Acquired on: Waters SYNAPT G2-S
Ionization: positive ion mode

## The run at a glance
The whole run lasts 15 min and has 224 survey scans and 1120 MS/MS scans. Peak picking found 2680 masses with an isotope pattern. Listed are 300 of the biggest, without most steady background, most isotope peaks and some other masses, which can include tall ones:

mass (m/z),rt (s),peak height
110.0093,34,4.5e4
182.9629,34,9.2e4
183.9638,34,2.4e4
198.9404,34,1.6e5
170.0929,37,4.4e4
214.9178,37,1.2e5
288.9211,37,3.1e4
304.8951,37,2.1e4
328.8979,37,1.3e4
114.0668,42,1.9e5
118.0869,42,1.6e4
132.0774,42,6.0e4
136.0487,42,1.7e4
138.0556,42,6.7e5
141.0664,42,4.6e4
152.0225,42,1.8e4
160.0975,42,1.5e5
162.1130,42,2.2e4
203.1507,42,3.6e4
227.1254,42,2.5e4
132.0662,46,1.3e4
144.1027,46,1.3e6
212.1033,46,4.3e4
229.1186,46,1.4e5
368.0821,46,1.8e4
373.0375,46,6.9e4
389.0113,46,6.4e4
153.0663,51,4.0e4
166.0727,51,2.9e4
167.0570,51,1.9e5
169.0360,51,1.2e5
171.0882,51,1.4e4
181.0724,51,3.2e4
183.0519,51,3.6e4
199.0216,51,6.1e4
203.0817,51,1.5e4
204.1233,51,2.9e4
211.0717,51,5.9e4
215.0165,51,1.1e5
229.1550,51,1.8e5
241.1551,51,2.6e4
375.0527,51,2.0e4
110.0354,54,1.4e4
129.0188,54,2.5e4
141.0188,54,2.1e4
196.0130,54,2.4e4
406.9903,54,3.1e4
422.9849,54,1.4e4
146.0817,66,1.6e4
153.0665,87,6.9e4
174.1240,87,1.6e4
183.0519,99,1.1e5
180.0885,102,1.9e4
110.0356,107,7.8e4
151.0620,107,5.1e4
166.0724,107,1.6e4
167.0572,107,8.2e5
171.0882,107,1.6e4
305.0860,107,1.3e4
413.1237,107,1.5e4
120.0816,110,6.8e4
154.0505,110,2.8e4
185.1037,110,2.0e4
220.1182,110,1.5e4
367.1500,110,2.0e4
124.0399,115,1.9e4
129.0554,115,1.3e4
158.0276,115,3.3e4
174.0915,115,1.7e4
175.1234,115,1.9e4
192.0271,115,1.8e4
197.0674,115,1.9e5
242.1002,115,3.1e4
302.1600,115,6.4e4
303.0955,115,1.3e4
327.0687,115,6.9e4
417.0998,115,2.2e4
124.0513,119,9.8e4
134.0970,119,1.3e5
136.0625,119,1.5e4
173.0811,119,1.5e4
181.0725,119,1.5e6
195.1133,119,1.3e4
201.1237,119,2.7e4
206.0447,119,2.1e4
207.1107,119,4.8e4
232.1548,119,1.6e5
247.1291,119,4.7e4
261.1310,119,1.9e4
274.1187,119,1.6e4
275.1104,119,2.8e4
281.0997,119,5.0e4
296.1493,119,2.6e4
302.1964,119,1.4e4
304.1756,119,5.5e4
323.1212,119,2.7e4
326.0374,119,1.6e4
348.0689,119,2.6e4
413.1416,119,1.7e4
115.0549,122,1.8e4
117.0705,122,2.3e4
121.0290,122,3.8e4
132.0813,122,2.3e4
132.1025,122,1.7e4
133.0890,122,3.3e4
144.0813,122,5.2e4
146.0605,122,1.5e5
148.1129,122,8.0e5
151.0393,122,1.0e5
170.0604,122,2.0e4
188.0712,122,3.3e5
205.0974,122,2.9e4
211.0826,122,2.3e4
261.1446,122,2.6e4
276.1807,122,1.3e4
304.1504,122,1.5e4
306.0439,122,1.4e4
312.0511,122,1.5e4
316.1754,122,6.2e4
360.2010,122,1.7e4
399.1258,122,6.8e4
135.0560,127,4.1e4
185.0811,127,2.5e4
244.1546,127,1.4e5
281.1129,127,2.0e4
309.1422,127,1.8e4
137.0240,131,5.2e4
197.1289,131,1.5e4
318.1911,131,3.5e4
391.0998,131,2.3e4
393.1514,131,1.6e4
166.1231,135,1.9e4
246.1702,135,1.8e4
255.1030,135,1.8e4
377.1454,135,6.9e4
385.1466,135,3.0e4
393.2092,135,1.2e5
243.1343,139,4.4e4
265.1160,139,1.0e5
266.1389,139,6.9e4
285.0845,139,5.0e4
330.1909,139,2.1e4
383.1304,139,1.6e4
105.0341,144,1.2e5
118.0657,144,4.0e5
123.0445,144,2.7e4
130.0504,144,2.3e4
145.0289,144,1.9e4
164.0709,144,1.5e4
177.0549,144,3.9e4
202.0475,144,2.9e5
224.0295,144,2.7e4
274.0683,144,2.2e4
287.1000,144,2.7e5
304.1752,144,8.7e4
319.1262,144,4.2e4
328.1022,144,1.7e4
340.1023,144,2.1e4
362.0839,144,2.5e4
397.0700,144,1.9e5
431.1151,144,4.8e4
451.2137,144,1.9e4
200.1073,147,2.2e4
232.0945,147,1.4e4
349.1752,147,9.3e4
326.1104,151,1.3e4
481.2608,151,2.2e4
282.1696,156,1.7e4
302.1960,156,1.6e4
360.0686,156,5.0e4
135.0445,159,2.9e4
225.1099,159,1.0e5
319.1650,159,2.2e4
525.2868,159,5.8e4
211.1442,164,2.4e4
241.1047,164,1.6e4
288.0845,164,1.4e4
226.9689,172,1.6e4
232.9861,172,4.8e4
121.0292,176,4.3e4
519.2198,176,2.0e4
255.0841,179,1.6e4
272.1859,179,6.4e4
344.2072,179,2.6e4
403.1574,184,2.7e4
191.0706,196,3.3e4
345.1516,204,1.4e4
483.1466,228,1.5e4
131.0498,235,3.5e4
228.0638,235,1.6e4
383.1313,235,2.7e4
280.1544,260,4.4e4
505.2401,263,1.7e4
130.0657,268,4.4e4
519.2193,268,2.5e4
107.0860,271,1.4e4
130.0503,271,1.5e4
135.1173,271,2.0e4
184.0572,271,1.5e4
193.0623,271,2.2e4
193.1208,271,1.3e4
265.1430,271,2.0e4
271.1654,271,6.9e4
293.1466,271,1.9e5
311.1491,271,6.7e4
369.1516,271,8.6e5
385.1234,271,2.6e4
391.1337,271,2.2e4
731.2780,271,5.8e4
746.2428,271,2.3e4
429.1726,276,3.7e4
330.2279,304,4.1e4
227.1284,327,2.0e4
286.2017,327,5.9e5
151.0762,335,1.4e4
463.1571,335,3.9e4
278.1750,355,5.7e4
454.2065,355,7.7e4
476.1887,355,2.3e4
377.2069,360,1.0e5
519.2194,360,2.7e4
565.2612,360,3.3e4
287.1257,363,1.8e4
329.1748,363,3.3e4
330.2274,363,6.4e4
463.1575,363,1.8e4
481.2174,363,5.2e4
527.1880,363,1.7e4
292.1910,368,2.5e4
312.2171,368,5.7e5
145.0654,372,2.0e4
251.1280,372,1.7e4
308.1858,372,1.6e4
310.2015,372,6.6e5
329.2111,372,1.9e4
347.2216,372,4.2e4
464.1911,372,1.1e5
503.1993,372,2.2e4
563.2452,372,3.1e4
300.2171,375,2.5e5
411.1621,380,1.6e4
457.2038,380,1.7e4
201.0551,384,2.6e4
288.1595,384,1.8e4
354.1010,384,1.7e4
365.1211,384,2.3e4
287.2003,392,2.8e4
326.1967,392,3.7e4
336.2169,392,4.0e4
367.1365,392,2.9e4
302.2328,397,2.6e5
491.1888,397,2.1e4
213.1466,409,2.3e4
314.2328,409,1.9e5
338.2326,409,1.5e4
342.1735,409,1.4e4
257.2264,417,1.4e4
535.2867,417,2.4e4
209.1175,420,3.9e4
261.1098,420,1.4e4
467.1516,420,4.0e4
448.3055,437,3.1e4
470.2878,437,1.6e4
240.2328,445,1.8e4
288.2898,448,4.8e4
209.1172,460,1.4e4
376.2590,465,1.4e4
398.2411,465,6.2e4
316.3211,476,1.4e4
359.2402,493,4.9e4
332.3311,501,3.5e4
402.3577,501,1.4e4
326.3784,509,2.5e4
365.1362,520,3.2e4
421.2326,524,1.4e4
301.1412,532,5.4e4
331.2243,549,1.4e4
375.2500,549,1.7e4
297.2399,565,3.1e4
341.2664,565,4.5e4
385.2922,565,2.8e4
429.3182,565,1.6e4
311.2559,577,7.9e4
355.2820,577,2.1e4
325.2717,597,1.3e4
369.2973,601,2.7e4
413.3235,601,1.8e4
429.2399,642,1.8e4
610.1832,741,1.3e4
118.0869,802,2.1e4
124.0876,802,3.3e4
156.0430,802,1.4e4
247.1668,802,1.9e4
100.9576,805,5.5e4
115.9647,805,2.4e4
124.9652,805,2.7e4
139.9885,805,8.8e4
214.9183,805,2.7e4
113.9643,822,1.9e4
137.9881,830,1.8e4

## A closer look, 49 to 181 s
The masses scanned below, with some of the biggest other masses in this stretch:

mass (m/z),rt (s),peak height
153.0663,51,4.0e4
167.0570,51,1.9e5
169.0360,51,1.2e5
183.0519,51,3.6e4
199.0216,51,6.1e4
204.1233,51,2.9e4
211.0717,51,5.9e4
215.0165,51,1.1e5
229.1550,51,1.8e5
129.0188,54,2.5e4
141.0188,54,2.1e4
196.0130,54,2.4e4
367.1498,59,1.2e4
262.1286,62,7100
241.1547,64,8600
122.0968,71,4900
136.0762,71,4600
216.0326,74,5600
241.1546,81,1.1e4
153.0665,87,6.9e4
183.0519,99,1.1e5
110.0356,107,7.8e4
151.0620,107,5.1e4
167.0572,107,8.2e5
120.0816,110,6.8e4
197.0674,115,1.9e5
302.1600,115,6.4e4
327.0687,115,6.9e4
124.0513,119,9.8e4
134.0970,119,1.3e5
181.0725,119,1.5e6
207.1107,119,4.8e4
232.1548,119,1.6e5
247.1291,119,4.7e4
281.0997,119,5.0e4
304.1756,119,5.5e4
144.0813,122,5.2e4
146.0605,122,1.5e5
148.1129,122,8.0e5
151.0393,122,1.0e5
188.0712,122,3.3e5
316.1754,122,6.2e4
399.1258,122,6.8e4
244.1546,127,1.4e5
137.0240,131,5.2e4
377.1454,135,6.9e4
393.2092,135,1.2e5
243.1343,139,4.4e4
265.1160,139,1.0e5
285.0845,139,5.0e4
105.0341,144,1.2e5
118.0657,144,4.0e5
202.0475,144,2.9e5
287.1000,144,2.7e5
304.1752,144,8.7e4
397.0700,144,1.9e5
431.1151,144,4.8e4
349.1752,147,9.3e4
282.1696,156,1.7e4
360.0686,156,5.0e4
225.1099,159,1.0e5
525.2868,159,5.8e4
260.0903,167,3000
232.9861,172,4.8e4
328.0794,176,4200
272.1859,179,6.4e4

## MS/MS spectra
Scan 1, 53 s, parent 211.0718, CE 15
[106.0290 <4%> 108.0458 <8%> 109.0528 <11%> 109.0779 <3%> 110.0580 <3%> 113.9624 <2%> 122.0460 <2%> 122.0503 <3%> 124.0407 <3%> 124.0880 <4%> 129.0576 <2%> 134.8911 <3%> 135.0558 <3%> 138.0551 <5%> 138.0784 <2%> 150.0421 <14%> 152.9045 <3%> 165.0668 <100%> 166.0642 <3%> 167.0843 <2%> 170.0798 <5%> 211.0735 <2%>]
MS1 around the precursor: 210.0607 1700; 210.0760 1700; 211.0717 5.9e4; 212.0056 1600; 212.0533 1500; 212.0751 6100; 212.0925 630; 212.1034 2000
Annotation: [M+H]+ of C9H10N2O4; best candidate, uncertain: 2-[(1-methyl-6-oxopyridine-3-carbonyl)amino]acetic acid, Cn1cc(C(=O)NCC(=O)O)ccc1=O. Confidence 0.61.
Chance of each structure for C9H10N2O4 [M+H]+:
  2-[(1-methyl-6-oxopyridine-3-carbonyl)amino]acetic acid, Cn1cc(C(=O)NCC(=O)O)ccc1=O 0.61
  not listed 0.39
Assigned peaks:
  108.0458 C6H6NO+
  138.0551 C7H8NO2+ (C2H3NO2 lost)
  165.0668 C8H9N2O2+ (CH2O2 lost)
  211.0735 precursor

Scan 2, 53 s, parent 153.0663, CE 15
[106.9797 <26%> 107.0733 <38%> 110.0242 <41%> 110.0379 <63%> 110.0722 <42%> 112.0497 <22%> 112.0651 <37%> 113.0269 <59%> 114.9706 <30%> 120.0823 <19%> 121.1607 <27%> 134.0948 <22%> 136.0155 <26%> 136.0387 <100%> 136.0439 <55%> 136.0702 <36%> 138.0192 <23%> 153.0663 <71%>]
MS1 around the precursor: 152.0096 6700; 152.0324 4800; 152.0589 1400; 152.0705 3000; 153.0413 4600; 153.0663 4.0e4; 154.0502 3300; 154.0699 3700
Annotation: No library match. No confident formula. Small ions: 110.0242 C5H4NO2+.

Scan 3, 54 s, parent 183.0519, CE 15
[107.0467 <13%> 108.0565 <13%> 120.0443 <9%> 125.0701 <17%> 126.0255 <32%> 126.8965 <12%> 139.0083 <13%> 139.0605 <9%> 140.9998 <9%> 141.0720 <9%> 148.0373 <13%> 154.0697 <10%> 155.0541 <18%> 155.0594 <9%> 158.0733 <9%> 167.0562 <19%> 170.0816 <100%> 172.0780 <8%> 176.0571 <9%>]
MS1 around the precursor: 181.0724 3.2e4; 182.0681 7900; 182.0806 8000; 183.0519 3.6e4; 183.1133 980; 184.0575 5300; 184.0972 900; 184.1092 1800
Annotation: The ion is C6H7N4O3+. This scan alone may not settle the call. Some main peaks are unassigned, so the spectrum may be mixed.

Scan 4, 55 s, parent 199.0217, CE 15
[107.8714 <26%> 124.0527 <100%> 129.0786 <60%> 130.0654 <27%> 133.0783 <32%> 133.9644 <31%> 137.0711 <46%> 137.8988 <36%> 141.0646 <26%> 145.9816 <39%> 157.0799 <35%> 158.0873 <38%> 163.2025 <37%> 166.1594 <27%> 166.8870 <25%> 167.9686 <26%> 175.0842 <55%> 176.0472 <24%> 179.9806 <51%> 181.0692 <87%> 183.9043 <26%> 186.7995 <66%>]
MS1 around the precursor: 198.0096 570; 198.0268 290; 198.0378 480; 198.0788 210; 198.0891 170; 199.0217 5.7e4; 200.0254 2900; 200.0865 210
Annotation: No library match. No confident formula.

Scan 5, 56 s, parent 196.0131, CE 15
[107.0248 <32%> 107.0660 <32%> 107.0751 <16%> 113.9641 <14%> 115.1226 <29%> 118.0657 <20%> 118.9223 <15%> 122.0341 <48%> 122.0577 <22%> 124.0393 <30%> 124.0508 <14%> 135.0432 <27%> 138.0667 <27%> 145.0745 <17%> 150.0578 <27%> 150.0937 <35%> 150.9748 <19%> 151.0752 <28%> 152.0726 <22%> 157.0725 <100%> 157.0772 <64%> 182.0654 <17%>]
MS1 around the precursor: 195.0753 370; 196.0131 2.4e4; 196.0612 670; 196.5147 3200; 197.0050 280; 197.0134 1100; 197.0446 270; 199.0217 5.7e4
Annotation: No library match. No confident formula.

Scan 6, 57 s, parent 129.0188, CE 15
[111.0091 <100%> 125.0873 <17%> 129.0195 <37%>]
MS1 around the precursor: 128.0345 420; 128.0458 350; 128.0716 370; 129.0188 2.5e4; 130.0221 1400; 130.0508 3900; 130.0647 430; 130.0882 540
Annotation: Tentative composition C5H5O4+. This scan alone may not settle the call. Confidence 0.87.
Assigned peaks:
  111.0091 C5H3O3+ (H2O lost)
  129.0195 precursor

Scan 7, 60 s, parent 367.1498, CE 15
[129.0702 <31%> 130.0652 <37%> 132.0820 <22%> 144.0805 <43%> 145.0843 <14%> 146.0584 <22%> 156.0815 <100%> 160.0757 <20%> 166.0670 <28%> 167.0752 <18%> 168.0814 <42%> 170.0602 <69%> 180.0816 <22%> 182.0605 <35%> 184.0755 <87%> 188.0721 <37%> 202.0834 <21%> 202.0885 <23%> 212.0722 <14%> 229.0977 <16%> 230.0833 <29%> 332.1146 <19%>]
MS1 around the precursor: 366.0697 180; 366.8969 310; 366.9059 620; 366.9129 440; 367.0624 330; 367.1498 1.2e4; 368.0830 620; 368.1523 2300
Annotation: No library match. No confident formula. Precursor loses H2O + NH3 to 332.1146. Small ions: 156.0815 C11H10N+, 132.0820 C9H10N+, 130.0652 C9H8N+, 129.0702 C10H9+. Commonly read as 130.0652 (indole methylene), though other structures fit.

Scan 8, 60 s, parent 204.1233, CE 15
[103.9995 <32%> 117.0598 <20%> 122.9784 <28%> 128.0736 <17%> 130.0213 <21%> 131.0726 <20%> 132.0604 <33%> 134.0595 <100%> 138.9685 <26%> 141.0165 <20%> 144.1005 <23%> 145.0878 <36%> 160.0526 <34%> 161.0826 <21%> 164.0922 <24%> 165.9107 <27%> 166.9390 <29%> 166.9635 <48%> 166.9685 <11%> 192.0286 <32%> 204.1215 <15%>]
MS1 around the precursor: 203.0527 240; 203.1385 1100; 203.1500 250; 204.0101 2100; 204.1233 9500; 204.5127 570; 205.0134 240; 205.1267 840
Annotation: Tentative composition C9H18NO4+. This scan alone may not settle the call. Some main peaks are unassigned, so the spectrum may be mixed.

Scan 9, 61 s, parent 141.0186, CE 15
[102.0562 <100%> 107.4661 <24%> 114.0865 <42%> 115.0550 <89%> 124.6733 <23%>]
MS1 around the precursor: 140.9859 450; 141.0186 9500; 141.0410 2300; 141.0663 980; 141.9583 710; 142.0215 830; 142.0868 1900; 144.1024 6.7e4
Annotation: Tentative composition C6H5O4+. Some main peaks are unassigned, so the spectrum may be mixed.

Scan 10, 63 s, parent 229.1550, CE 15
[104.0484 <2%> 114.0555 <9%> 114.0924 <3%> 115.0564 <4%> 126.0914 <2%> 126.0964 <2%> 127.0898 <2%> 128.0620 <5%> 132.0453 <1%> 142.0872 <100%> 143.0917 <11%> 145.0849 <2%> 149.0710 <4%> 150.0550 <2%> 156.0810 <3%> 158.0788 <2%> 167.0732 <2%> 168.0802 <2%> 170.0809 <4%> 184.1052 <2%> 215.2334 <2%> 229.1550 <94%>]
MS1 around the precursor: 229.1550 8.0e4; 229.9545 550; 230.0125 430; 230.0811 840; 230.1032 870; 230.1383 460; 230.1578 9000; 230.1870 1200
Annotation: [M]+ of C11H21N2O3; best candidate, uncertain: Tmap, CC(C(=O)N1CCCC1C(=O)[O-])[N+](C)(C)C. Confidence 0.65.
Chance of each structure:
  Tmap, CC(C(=O)N1CCCC1C(=O)[O-])[N+](C)(C)C as [M]+ 0.65
  C[N+](C)(C)CCC(=O)N1CCCC1C(=O)O as [M]+ (in silico) 0.03
  not listed 0.32
Assigned peaks:
  114.0555 C5H8NO2+
  142.0872 C7H12NO2+ (C4H9NO lost)
  229.1550 precursor

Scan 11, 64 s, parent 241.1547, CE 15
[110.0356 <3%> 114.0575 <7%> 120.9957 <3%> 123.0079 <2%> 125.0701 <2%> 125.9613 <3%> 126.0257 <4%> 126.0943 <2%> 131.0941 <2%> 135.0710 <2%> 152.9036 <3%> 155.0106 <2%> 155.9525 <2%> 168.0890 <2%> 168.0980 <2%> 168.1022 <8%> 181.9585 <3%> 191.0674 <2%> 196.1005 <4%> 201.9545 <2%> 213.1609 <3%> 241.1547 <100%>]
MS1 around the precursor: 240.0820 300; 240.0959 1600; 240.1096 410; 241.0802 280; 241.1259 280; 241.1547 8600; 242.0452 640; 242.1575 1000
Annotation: Tentative composition C12H21N2O3+. This scan alone may not settle the call.

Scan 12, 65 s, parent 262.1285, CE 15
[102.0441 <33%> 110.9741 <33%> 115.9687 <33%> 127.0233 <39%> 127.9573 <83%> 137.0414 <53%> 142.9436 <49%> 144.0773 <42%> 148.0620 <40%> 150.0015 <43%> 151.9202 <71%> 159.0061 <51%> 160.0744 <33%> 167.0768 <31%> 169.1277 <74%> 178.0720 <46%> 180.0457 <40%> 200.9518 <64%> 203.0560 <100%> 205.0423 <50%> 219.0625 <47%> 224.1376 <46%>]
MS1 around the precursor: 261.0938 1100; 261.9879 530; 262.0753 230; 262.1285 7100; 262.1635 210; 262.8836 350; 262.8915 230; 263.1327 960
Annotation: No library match. No confident formula. Precursor loses C3H9N to 203.0560.

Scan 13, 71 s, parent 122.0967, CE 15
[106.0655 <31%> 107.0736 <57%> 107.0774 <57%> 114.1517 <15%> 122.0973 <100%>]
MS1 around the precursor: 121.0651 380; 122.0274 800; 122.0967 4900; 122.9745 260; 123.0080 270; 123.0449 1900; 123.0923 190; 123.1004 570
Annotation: C8H12N+; most likely C8H11N as [M+H]+. No structure assigned. Confidence 0.81.
Chance of each structure for C8H11N [M+H]+:
  N,N-Dimethylaniline, CN(C)c1ccccc1 0.41
  5-Ethyl-2-methylpyridine, CCc1ccc(C)nc1 0.03
  2-propan-2-ylpyridine, CC(C)c1ccccn1 0.03
  not listed 0.53
Assigned peaks:
  106.0655 C7H8N+ (CH4 lost)
  122.0973 precursor

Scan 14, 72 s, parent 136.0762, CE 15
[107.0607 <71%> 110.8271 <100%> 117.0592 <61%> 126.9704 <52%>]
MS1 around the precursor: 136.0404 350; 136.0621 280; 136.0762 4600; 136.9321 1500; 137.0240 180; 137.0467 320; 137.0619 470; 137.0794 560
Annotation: The ion is C8H10NO+. This scan alone may not settle the call. Some main peaks are unassigned, so the spectrum may be mixed.

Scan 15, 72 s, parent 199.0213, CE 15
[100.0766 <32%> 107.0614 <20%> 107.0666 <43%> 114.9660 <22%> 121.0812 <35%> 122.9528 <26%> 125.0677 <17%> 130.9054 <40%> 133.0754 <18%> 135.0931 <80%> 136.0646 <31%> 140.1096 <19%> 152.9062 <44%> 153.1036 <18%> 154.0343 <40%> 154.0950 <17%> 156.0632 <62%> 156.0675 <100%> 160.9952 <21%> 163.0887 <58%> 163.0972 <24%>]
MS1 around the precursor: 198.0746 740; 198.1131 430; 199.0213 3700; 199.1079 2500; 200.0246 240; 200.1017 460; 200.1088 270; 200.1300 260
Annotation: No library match. No confident formula. The spectrum may be mixed.

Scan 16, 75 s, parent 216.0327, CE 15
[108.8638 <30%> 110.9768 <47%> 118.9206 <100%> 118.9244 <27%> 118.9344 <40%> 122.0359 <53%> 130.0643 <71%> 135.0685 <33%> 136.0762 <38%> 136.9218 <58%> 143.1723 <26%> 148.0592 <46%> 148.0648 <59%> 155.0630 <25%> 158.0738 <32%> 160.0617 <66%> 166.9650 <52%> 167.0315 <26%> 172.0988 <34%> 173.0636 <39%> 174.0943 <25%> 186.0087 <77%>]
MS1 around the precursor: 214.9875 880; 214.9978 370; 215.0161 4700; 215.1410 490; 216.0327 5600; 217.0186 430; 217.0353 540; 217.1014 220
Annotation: Tentative composition C8H10NO4S+. This scan alone may not settle the call. Some main peaks are unassigned, so the spectrum may be mixed.

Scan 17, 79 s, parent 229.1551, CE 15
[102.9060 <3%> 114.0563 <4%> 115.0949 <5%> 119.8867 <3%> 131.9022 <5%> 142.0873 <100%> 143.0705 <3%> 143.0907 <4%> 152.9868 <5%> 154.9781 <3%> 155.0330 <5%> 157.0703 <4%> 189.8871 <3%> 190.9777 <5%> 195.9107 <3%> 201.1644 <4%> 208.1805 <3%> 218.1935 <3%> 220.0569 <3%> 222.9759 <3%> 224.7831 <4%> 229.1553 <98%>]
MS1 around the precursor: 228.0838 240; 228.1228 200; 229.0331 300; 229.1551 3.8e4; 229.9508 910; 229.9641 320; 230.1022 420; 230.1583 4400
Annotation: [M]+ of C11H21N2O3; best candidate, uncertain: Tmap, CC(C(=O)N1CCCC1C(=O)[O-])[N+](C)(C)C. This scan alone may not settle the call. Confidence 0.63.
Chance of each structure for C11H20N2O3 [M]+:
  Tmap, CC(C(=O)N1CCCC1C(=O)[O-])[N+](C)(C)C 0.63
  not listed 0.37
Assigned peaks:
  114.0563 C5H8NO2+
  142.0873 C7H12NO2+ (C4H9NO lost)
  229.1553 precursor

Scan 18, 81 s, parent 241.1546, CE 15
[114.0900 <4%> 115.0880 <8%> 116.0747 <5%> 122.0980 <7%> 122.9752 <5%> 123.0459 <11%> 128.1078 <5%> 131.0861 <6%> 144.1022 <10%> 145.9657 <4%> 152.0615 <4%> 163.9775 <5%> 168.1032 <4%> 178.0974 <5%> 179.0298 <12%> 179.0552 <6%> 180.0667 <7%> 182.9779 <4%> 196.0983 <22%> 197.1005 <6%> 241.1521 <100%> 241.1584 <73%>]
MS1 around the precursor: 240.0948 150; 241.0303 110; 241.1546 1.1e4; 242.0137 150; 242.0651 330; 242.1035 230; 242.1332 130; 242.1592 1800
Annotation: Tentative composition C12H21N2O3+. This scan alone may not settle the call.

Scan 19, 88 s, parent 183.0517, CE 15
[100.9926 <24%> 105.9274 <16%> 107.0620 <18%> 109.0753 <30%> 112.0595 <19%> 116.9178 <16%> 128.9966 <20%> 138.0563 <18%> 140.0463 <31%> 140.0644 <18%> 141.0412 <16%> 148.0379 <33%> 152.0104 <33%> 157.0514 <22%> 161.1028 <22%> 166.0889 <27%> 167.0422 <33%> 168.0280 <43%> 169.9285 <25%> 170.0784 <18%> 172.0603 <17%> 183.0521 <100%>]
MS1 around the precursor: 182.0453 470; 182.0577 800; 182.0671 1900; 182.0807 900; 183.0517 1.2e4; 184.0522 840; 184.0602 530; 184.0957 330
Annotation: Tentative composition C6H7N4O3+. Some main peaks are unassigned, so the spectrum may be mixed.

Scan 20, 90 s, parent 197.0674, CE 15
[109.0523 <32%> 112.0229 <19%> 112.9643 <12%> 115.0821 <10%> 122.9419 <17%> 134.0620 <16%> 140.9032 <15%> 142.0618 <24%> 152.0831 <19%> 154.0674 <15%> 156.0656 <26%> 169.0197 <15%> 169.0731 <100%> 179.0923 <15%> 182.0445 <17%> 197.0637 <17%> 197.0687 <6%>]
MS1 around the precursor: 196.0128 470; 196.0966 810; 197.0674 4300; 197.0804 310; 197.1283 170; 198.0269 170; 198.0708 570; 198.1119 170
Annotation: The ion is C7H9N4O3+. This scan alone may not settle the call. Confidence 0.97.
Assigned peaks:
  142.0618 C5H8N3O2+ (C2HNO lost)
  169.0731 C6H9N4O2+ (CO lost)
  197.0687 precursor

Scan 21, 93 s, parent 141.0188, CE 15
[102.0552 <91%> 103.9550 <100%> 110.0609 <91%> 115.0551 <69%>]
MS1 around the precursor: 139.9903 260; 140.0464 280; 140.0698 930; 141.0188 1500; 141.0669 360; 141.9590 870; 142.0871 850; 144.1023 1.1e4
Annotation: Tentative composition C6H5O4+. Some main peaks are unassigned, so the spectrum may be mixed. The spectrum may be mixed.

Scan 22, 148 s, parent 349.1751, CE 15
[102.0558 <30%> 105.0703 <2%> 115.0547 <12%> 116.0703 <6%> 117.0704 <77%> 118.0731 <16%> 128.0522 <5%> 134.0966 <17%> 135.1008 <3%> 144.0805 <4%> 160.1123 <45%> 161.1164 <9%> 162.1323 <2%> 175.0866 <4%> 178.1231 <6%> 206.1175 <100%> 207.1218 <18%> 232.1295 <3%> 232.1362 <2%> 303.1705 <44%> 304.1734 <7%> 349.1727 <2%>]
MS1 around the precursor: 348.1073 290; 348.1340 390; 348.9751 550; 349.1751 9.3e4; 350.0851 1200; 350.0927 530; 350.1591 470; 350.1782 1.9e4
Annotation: C18H24N2O5, seen as [M+H]+. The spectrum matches Enalaprilat, CC(NC(CCc1ccccc1)C(=O)O)C(=O)N1CCCC1C(=O)O (MSI level 2). The spectrum does not separate it from CC(NC(CCc1ccccc1)C(=O)O)C(=O)C1CCCN1C(=O)O.
Assigned peaks:
  102.0558 C4H8NO2+
  105.0703 C8H9+
  116.0703 C5H10NO2+
  117.0704 C9H9+
  134.0966 C9H12N+
  160.1123 C11H14N+
  178.1231 C11H16NO+
  206.1175 C12H16NO2+
  303.1705 C17H23N2O3+ (CH2O2 lost)
  349.1727 precursor

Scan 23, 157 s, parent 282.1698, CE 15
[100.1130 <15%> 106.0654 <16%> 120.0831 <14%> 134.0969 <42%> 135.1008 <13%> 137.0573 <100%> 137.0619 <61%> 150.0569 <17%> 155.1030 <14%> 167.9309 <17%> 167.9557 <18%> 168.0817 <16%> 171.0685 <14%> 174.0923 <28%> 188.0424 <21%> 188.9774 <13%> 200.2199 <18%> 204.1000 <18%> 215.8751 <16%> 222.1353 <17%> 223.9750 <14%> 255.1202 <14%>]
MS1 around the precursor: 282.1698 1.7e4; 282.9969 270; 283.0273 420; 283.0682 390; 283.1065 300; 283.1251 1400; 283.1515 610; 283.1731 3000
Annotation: Tentative composition C15H24NO4+. Some main peaks are unassigned, so the spectrum may be mixed.

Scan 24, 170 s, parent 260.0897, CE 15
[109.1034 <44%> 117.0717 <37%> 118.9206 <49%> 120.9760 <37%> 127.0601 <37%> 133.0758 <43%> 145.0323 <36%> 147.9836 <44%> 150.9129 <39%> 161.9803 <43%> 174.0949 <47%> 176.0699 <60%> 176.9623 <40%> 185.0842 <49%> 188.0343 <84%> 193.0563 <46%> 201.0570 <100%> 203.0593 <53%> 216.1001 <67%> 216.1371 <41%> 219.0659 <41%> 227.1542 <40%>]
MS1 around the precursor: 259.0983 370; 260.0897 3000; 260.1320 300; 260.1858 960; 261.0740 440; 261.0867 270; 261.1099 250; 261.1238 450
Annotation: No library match. No confident formula. Precursor loses CO2 to 216.1001. The spectrum may be mixed.

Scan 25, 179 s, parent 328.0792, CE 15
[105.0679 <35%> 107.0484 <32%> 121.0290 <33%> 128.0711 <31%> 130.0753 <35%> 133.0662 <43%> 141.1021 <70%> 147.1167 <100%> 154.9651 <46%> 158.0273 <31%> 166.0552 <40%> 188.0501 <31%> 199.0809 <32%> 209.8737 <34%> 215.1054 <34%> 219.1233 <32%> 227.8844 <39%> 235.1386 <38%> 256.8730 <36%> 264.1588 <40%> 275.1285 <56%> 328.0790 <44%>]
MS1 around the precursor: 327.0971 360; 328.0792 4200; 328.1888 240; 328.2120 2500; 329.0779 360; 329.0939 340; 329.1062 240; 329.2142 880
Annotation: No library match. No confident formula. The spectrum may be mixed.

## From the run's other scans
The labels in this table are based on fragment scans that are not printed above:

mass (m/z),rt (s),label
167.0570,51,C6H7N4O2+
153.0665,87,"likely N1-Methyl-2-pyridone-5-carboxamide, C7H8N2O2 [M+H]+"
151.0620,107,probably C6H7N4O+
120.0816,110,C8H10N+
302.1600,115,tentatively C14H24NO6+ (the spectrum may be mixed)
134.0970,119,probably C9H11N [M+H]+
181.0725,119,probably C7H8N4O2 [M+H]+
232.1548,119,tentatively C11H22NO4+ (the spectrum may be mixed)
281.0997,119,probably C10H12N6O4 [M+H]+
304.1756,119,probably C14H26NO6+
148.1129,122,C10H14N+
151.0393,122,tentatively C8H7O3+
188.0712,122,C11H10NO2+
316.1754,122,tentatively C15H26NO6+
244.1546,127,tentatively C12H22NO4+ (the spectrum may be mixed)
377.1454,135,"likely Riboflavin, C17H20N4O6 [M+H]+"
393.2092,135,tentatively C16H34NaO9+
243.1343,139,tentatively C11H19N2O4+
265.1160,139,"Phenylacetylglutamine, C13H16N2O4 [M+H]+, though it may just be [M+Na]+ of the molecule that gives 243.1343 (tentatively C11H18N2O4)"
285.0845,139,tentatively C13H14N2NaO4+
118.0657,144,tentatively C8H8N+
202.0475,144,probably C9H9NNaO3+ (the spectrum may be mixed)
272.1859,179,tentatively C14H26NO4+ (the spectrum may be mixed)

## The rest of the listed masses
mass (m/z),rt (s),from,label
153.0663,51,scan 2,no label
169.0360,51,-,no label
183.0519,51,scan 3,probably C6H7N4O3+ (the spectrum may be mixed)
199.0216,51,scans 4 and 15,no label
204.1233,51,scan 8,tentatively C9H18NO4+ (the spectrum may be mixed)
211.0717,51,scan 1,"tentatively 2-[(1-methyl-6-oxopyridine-3-carbonyl)amino]acetic acid, C9H10N2O4 [M+H]+"
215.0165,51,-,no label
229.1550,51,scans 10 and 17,"tentatively Tmap, C11H21N2O3 [M]+"
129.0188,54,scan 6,tentatively C5H5O4+
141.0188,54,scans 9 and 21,tentatively C6H5O4+ (the spectrum may be mixed)
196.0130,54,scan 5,no label
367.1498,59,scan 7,no label
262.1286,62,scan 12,no label
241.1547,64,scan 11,tentatively C12H21N2O3+
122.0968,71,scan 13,probably C8H11N [M+H]+
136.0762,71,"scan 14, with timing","C8H10NO+, probably an in-source fragment of the molecule that gives 216.0326 (tentatively C8H10NO4S+)"
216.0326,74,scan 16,tentatively C8H10NO4S+ (the spectrum may be mixed)
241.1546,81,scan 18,tentatively C12H21N2O3+
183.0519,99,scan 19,tentatively C6H7N4O3+ (the spectrum may be mixed)
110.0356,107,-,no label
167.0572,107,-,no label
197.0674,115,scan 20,probably C7H9N4O3+
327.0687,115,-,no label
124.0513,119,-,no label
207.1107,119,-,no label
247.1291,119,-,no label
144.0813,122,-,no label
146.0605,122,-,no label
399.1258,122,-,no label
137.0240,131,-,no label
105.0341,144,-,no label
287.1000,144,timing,probably [M+2Na-H]+ of the molecule that gives 243.1343 (tentatively C11H18N2O4)
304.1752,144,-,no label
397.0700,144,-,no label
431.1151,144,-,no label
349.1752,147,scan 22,"putatively Enalaprilat or an isomer, C18H24N2O5 [M+H]+"
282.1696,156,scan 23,tentatively C15H24NO4+ (the spectrum may be mixed)
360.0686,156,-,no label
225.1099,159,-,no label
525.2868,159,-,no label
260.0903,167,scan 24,no label
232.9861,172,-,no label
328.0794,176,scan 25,no label

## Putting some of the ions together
- At 139 s, 2 masses probably come from one molecule, C11H18N2O4: 243.1343 [M+H]+ and 287.1000 [M+2Na-H]+.